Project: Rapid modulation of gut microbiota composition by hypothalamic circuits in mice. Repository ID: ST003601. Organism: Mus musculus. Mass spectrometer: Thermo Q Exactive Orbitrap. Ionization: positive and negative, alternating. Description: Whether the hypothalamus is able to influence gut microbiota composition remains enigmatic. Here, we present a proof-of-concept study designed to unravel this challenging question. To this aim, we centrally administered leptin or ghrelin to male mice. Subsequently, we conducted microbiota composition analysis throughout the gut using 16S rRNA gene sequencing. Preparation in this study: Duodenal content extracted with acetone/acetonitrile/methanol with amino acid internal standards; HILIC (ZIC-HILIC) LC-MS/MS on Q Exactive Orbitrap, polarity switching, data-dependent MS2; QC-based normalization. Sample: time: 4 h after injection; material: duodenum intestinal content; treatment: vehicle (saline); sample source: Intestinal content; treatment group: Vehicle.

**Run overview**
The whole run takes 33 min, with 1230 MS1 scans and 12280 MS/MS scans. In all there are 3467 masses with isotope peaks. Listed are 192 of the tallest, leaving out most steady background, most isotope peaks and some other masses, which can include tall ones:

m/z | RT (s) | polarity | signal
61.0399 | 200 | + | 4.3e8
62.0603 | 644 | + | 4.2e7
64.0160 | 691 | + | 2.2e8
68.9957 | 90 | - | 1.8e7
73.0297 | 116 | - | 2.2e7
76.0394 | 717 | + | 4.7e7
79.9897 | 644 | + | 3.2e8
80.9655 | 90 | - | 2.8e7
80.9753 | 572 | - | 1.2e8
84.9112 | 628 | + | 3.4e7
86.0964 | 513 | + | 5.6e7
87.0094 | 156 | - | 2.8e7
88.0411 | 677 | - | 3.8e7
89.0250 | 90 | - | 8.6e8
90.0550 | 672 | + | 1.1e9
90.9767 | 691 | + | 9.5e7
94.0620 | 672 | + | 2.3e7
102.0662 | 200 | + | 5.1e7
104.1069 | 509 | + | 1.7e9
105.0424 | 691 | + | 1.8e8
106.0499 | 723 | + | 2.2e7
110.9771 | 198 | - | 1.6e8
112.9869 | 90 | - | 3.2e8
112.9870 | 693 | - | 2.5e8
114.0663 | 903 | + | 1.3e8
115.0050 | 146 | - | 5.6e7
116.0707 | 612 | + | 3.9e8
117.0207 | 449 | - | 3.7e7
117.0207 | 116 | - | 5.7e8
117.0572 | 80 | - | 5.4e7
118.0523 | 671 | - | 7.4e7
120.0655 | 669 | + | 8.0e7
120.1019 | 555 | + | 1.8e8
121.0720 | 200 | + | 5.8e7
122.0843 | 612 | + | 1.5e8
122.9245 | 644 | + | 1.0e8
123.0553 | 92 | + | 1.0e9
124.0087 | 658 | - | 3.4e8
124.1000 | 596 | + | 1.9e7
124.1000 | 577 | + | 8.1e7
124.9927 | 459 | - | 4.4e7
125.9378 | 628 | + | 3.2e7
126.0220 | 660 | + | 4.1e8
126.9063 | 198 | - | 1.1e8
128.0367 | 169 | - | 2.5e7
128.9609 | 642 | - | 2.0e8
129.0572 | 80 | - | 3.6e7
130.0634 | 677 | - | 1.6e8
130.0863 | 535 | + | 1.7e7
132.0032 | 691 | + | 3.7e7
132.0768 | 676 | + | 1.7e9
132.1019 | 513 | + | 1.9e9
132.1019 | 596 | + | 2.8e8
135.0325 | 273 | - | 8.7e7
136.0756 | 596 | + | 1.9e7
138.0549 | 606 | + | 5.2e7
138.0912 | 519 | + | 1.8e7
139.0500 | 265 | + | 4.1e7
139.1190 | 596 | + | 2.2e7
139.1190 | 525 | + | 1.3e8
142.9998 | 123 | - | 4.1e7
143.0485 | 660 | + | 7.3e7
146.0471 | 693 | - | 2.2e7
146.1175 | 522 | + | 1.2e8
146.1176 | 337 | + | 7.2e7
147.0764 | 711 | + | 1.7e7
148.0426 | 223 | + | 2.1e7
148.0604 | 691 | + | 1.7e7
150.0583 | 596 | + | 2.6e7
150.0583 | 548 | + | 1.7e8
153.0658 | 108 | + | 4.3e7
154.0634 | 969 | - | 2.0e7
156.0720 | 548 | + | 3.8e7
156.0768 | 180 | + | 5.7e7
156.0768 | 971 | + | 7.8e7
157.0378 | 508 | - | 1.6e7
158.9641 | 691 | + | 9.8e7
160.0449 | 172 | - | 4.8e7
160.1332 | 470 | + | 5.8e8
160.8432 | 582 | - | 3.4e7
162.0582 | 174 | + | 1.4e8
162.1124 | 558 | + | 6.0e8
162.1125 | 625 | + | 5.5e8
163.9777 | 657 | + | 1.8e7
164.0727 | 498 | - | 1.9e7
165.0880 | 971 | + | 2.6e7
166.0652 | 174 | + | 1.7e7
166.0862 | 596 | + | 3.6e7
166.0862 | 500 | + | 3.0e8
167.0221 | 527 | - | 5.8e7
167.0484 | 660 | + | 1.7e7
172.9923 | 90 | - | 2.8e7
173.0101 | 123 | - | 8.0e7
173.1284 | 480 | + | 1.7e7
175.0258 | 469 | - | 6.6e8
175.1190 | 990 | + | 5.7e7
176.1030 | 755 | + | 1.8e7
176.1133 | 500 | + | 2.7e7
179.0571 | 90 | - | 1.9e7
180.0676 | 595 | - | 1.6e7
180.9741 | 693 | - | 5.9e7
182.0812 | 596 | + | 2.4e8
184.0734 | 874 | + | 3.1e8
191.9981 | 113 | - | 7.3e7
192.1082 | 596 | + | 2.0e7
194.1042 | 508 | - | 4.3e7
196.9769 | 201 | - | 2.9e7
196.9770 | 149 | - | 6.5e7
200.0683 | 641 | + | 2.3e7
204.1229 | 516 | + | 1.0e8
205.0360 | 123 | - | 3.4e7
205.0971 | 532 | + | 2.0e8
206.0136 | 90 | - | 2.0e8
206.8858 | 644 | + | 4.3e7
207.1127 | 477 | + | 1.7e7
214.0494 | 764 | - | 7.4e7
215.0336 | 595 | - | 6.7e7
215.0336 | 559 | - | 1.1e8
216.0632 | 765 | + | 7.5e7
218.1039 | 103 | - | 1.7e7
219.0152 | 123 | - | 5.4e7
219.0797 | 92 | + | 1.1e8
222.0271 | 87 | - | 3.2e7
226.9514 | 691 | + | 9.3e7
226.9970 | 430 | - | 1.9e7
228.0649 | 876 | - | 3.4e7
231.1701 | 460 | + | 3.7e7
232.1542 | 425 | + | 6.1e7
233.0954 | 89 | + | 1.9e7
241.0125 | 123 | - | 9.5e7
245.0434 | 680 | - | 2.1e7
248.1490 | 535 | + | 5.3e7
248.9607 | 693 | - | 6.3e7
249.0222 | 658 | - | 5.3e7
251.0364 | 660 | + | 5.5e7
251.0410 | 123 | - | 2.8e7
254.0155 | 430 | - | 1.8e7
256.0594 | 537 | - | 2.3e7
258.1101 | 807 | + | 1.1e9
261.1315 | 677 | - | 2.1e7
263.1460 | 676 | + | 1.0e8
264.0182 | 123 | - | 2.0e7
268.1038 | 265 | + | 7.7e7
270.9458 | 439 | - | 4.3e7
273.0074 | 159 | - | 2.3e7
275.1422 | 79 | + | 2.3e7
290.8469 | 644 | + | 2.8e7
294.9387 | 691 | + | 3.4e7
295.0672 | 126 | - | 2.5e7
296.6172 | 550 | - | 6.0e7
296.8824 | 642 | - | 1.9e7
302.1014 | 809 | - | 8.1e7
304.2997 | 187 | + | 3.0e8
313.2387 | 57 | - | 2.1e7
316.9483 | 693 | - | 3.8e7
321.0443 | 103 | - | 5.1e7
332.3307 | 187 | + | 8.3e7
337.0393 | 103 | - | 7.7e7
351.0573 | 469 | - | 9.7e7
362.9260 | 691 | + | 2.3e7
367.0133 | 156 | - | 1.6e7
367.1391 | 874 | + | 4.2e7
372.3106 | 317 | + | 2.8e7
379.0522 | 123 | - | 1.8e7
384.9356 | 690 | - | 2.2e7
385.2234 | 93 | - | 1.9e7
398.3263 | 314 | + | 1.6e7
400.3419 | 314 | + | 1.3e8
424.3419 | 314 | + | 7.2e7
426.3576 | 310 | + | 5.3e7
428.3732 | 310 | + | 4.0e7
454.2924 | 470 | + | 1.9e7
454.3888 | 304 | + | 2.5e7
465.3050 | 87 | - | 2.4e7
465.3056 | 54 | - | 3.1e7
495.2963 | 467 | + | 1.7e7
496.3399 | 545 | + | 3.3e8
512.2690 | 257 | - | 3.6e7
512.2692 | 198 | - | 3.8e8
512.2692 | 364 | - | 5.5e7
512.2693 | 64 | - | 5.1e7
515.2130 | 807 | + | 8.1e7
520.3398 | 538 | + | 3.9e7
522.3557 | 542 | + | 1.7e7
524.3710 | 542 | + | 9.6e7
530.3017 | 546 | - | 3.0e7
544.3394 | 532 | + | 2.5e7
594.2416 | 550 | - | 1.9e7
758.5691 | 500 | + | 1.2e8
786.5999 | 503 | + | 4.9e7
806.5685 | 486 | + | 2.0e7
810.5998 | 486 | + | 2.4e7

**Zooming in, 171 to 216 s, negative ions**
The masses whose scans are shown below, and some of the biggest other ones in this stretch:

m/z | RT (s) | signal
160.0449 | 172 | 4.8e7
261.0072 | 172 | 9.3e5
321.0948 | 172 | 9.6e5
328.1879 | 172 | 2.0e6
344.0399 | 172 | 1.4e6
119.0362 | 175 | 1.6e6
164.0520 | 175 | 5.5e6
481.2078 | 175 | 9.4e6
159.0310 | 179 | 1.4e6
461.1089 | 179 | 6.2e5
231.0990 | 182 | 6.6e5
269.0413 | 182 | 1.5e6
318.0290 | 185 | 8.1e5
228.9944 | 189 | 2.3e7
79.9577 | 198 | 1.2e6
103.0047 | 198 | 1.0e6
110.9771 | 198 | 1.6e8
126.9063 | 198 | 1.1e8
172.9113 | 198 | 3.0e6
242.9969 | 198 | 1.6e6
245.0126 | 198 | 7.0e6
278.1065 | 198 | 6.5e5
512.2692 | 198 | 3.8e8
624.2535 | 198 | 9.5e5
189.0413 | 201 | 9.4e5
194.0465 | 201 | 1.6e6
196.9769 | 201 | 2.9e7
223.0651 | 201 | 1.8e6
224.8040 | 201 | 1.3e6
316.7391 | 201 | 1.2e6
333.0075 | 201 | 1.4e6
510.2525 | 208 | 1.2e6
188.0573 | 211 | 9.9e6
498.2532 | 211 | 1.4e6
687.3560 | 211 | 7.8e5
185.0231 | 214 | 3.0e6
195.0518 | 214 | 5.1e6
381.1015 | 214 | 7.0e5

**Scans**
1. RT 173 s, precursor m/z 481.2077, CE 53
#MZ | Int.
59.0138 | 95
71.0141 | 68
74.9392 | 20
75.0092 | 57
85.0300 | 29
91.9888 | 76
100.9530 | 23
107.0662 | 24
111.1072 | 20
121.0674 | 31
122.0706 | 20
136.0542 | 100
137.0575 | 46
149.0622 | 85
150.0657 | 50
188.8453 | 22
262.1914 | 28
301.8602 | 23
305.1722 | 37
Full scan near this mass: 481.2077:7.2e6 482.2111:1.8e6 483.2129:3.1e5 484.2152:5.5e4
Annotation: Best ion formula, uncertain: C24H33O10-. A better scan would help confirm this.

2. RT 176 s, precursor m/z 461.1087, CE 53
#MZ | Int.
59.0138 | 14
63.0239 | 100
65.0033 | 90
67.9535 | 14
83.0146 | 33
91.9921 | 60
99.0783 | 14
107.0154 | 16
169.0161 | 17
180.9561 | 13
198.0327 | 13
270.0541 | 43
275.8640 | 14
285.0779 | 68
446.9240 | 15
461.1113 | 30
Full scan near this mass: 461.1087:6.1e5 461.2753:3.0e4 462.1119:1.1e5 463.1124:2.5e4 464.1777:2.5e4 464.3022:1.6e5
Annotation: Best ion formula, uncertain: C22H21O11-.
Chance of each structure for C22H22O11 [M-H]-:
- COc1c(OC2OC(C(=O)O)C(O)C(O)C2O)cc2oc(C3=CCCC=C3)cc(=O)c2c1O, p=13%
- something else, p=87%
Peak assignments:
- 461.1113 C22H21O11- precursor
- 285.0779 C16H13O5-
- 270.0541 C15H10O5-•
- 83.0146 C4H3O2-
- 65.0033 C4HO-
- 63.0239 C5H3-
- 59.0138 C2H3O2-

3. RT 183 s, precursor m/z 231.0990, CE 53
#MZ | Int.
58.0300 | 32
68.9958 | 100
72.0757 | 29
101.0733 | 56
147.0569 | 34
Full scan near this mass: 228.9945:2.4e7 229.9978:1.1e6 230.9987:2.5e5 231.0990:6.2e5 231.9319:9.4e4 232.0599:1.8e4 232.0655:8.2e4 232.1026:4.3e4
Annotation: Best ion formula, uncertain: C9H15N2O5-. A better scan would help confirm this. Much of the strong signal is not assigned to this ion.

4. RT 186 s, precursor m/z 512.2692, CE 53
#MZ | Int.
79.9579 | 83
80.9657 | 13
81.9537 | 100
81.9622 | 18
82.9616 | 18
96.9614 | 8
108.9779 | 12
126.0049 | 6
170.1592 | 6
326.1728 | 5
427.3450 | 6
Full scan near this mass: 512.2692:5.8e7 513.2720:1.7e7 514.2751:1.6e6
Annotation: Ion C26H42NO7S-, likely [M-H]- of C26H43NO7S; structure open. Much of the strong signal is not assigned to this ion.

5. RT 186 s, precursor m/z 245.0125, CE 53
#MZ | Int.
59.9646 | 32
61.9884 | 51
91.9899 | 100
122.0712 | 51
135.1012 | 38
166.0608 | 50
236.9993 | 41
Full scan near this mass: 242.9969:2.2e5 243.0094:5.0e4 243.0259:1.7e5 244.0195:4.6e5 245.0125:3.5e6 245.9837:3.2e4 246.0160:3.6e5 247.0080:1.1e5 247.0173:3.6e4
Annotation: The ion is C9H9O6S-. A better scan would help confirm this. Much of the strong signal is not assigned to this ion.

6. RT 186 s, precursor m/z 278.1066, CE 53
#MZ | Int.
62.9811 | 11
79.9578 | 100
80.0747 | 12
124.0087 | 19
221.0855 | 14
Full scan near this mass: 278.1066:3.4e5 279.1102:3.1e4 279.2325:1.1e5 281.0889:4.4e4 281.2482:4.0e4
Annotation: Best ion formula, uncertain: C11H20NO5S-. A better scan would help confirm this.
Peak assignments:
- 221.0855 C9H17O4S- loss of C2H3NO

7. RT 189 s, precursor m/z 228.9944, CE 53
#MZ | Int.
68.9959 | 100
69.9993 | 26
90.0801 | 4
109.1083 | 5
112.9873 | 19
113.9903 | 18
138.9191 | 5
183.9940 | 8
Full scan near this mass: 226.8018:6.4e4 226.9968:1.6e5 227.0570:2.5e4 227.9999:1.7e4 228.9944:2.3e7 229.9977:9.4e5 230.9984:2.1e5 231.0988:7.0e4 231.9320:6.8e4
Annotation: The ion is C4H3F6O4-. Class: Organooxygen compounds. A better scan would help confirm this.
Peak assignments:
- 68.9959 CF3-

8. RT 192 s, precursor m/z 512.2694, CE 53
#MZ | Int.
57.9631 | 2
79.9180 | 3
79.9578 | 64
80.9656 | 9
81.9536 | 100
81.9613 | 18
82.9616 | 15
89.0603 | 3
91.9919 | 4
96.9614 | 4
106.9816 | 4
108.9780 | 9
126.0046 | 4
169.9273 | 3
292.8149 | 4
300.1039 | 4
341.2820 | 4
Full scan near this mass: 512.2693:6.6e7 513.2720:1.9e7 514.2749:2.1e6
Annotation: Ion C26H42NO7S-, likely [M-H]- of C26H43NO7S; structure open. Much of the strong signal is not assigned to this ion.

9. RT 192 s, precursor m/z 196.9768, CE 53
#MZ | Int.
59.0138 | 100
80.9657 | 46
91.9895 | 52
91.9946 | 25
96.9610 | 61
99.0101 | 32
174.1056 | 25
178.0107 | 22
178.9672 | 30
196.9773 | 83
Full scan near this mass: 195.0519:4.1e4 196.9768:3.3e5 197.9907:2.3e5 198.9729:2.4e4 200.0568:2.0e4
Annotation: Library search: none. Formula: undetermined. Precursor loses H2O to 178.9672. Fragments with one fitting formula: 59.0138 C2H3O2-.

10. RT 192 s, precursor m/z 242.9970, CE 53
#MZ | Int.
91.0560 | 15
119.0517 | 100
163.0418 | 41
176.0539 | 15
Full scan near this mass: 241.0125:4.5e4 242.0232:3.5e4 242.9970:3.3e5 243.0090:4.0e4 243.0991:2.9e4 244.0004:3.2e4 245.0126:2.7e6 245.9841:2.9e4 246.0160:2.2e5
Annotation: Best ion formula, uncertain: C9H7O6S-.

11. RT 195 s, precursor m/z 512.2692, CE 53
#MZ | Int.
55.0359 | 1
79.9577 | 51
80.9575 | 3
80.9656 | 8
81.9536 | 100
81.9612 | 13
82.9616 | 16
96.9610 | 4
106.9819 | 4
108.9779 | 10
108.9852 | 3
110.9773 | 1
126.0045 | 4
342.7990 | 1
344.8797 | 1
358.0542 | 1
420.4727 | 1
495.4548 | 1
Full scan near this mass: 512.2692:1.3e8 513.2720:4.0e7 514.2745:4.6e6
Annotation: Ion C26H42NO7S-, likely [M-H]- of C26H43NO7S; structure open. Much of the strong signal is not assigned to this ion.

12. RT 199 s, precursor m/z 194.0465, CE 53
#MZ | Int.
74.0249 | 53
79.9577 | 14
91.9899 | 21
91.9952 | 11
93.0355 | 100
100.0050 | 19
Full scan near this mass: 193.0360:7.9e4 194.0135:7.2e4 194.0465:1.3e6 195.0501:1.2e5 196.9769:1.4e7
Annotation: 4-Hydroxyhippuric acid, O=C(O)CNC(=O)c1ccc(O)cc1; C9H9NO4, [M-H]-. No standard was run.
Chance of each structure for C9H9NO4 [M-H]-:
- 4-Hydroxyhippuric acid, O=C(O)CNC(=O)c1ccc(O)cc1, p=93%
- something else, p=7%
Peak assignments:
- 100.0050 C3H2NO3- loss of C6H6O
- 93.0355 C6H5O- (*c1ccc(O)cc1)
- 74.0249 C2H4NO2- glycinate

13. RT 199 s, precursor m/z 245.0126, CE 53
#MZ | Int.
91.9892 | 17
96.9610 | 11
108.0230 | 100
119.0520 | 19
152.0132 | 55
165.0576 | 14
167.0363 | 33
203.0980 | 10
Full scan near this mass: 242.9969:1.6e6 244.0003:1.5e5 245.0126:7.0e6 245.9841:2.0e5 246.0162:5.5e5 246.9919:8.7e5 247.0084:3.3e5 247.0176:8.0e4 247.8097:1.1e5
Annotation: The ion is C9H9O6S-. A better scan would help confirm this.

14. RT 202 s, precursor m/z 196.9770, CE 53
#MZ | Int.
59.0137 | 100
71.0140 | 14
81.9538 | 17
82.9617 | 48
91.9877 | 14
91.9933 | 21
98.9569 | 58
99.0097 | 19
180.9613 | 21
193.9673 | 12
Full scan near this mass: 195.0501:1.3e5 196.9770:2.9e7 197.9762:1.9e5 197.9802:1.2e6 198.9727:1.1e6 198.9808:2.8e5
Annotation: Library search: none. Formula: undetermined. Fragments with one fitting formula: 71.0140 C3H3O2-, 59.0137 C2H3O2-.

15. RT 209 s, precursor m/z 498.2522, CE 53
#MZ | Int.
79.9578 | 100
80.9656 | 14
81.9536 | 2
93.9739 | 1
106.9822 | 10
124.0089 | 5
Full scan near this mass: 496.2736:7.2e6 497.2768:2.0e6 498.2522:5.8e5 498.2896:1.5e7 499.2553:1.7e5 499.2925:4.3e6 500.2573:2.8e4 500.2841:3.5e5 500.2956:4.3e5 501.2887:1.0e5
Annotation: Ion C25H40NO7S-, likely [M-H]- of C25H41NO7S; structure open. The spectrum may be mixed.
Chance of each structure for C25H41NO7S [M-H]-:
- CC(CC(=O)NCCS(=O)(=O)O)C1CCC2C3C(=O)CC4CC(O)CCC4(C)C3CC(O)C12C (in silico), p=12%
- something else, p=88%
Peak assignments:
- 80.9656 HO3S-

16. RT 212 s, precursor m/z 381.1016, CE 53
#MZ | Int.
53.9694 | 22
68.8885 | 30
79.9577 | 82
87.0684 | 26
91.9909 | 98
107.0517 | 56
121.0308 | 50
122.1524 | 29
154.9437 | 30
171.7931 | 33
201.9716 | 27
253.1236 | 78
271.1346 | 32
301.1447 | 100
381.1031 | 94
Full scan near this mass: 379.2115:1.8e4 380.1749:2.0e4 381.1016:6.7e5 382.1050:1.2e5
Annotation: Ion C18H21O7S-, likely [M-H]- of C18H22O7S; structure open. Class: Dibenzylbutane lignans.
Chance of each structure for C18H22O7S [M-H]-:
- Enterodiol sulfate, O=S(=O)(O)Oc1cccc(CC(CO)C(CO)Cc2cccc(O)c2)c1, p=53%
- something else, p=47%
Peak assignments:
- 381.1031 C18H21O7S- precursor
- 301.1447 C18H21O4- loss of SO3
- 271.1346 C17H19O3-
- 253.1236 C17H17O2-

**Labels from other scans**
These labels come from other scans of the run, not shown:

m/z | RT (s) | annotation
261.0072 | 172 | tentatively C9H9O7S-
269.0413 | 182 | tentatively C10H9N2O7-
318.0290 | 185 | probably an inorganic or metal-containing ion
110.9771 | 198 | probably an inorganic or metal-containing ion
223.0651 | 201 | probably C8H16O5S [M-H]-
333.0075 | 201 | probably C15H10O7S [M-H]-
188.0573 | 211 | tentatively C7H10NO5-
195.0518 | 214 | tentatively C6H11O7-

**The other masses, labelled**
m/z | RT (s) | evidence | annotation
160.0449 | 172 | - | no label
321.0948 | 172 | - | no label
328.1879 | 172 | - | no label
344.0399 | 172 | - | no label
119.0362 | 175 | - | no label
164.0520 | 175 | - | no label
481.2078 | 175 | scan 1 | tentatively C24H33O10-
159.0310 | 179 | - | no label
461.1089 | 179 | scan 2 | tentatively C22H21O11-
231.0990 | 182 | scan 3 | tentatively C9H15N2O5- (the spectrum may be mixed)
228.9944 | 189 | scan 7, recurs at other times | probably C4H3F6O4- (perhaps background, or a peak's tail)
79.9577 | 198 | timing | probably an in-source fragment of the molecule that gives 512.2692 (C26H43NO7S)
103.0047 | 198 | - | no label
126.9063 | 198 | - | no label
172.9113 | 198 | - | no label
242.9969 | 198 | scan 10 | tentatively C9H7O6S-
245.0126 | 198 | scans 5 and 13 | probably C9H9O6S- (the spectrum may be mixed)
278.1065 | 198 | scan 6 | tentatively C11H20NO5S-
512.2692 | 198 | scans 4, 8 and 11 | probably C26H43NO7S [M-H]- (the spectrum may be mixed)
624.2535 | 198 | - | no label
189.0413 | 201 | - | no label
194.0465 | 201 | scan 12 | 4-Hydroxyhippuric acid, C9H9NO4 [M-H]-
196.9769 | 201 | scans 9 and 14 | no label
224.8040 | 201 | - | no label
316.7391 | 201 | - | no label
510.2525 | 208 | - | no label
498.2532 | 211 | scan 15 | probably C25H41NO7S [M-H]- (the spectrum may be mixed)
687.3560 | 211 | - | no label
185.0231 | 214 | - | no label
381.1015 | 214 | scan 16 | probably C18H22O7S [M-H]-

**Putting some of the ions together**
- At 198 s, 2 masses probably come from one molecule, C26H43NO7S: 512.2692 [M-H]- and 79.9577 fragment.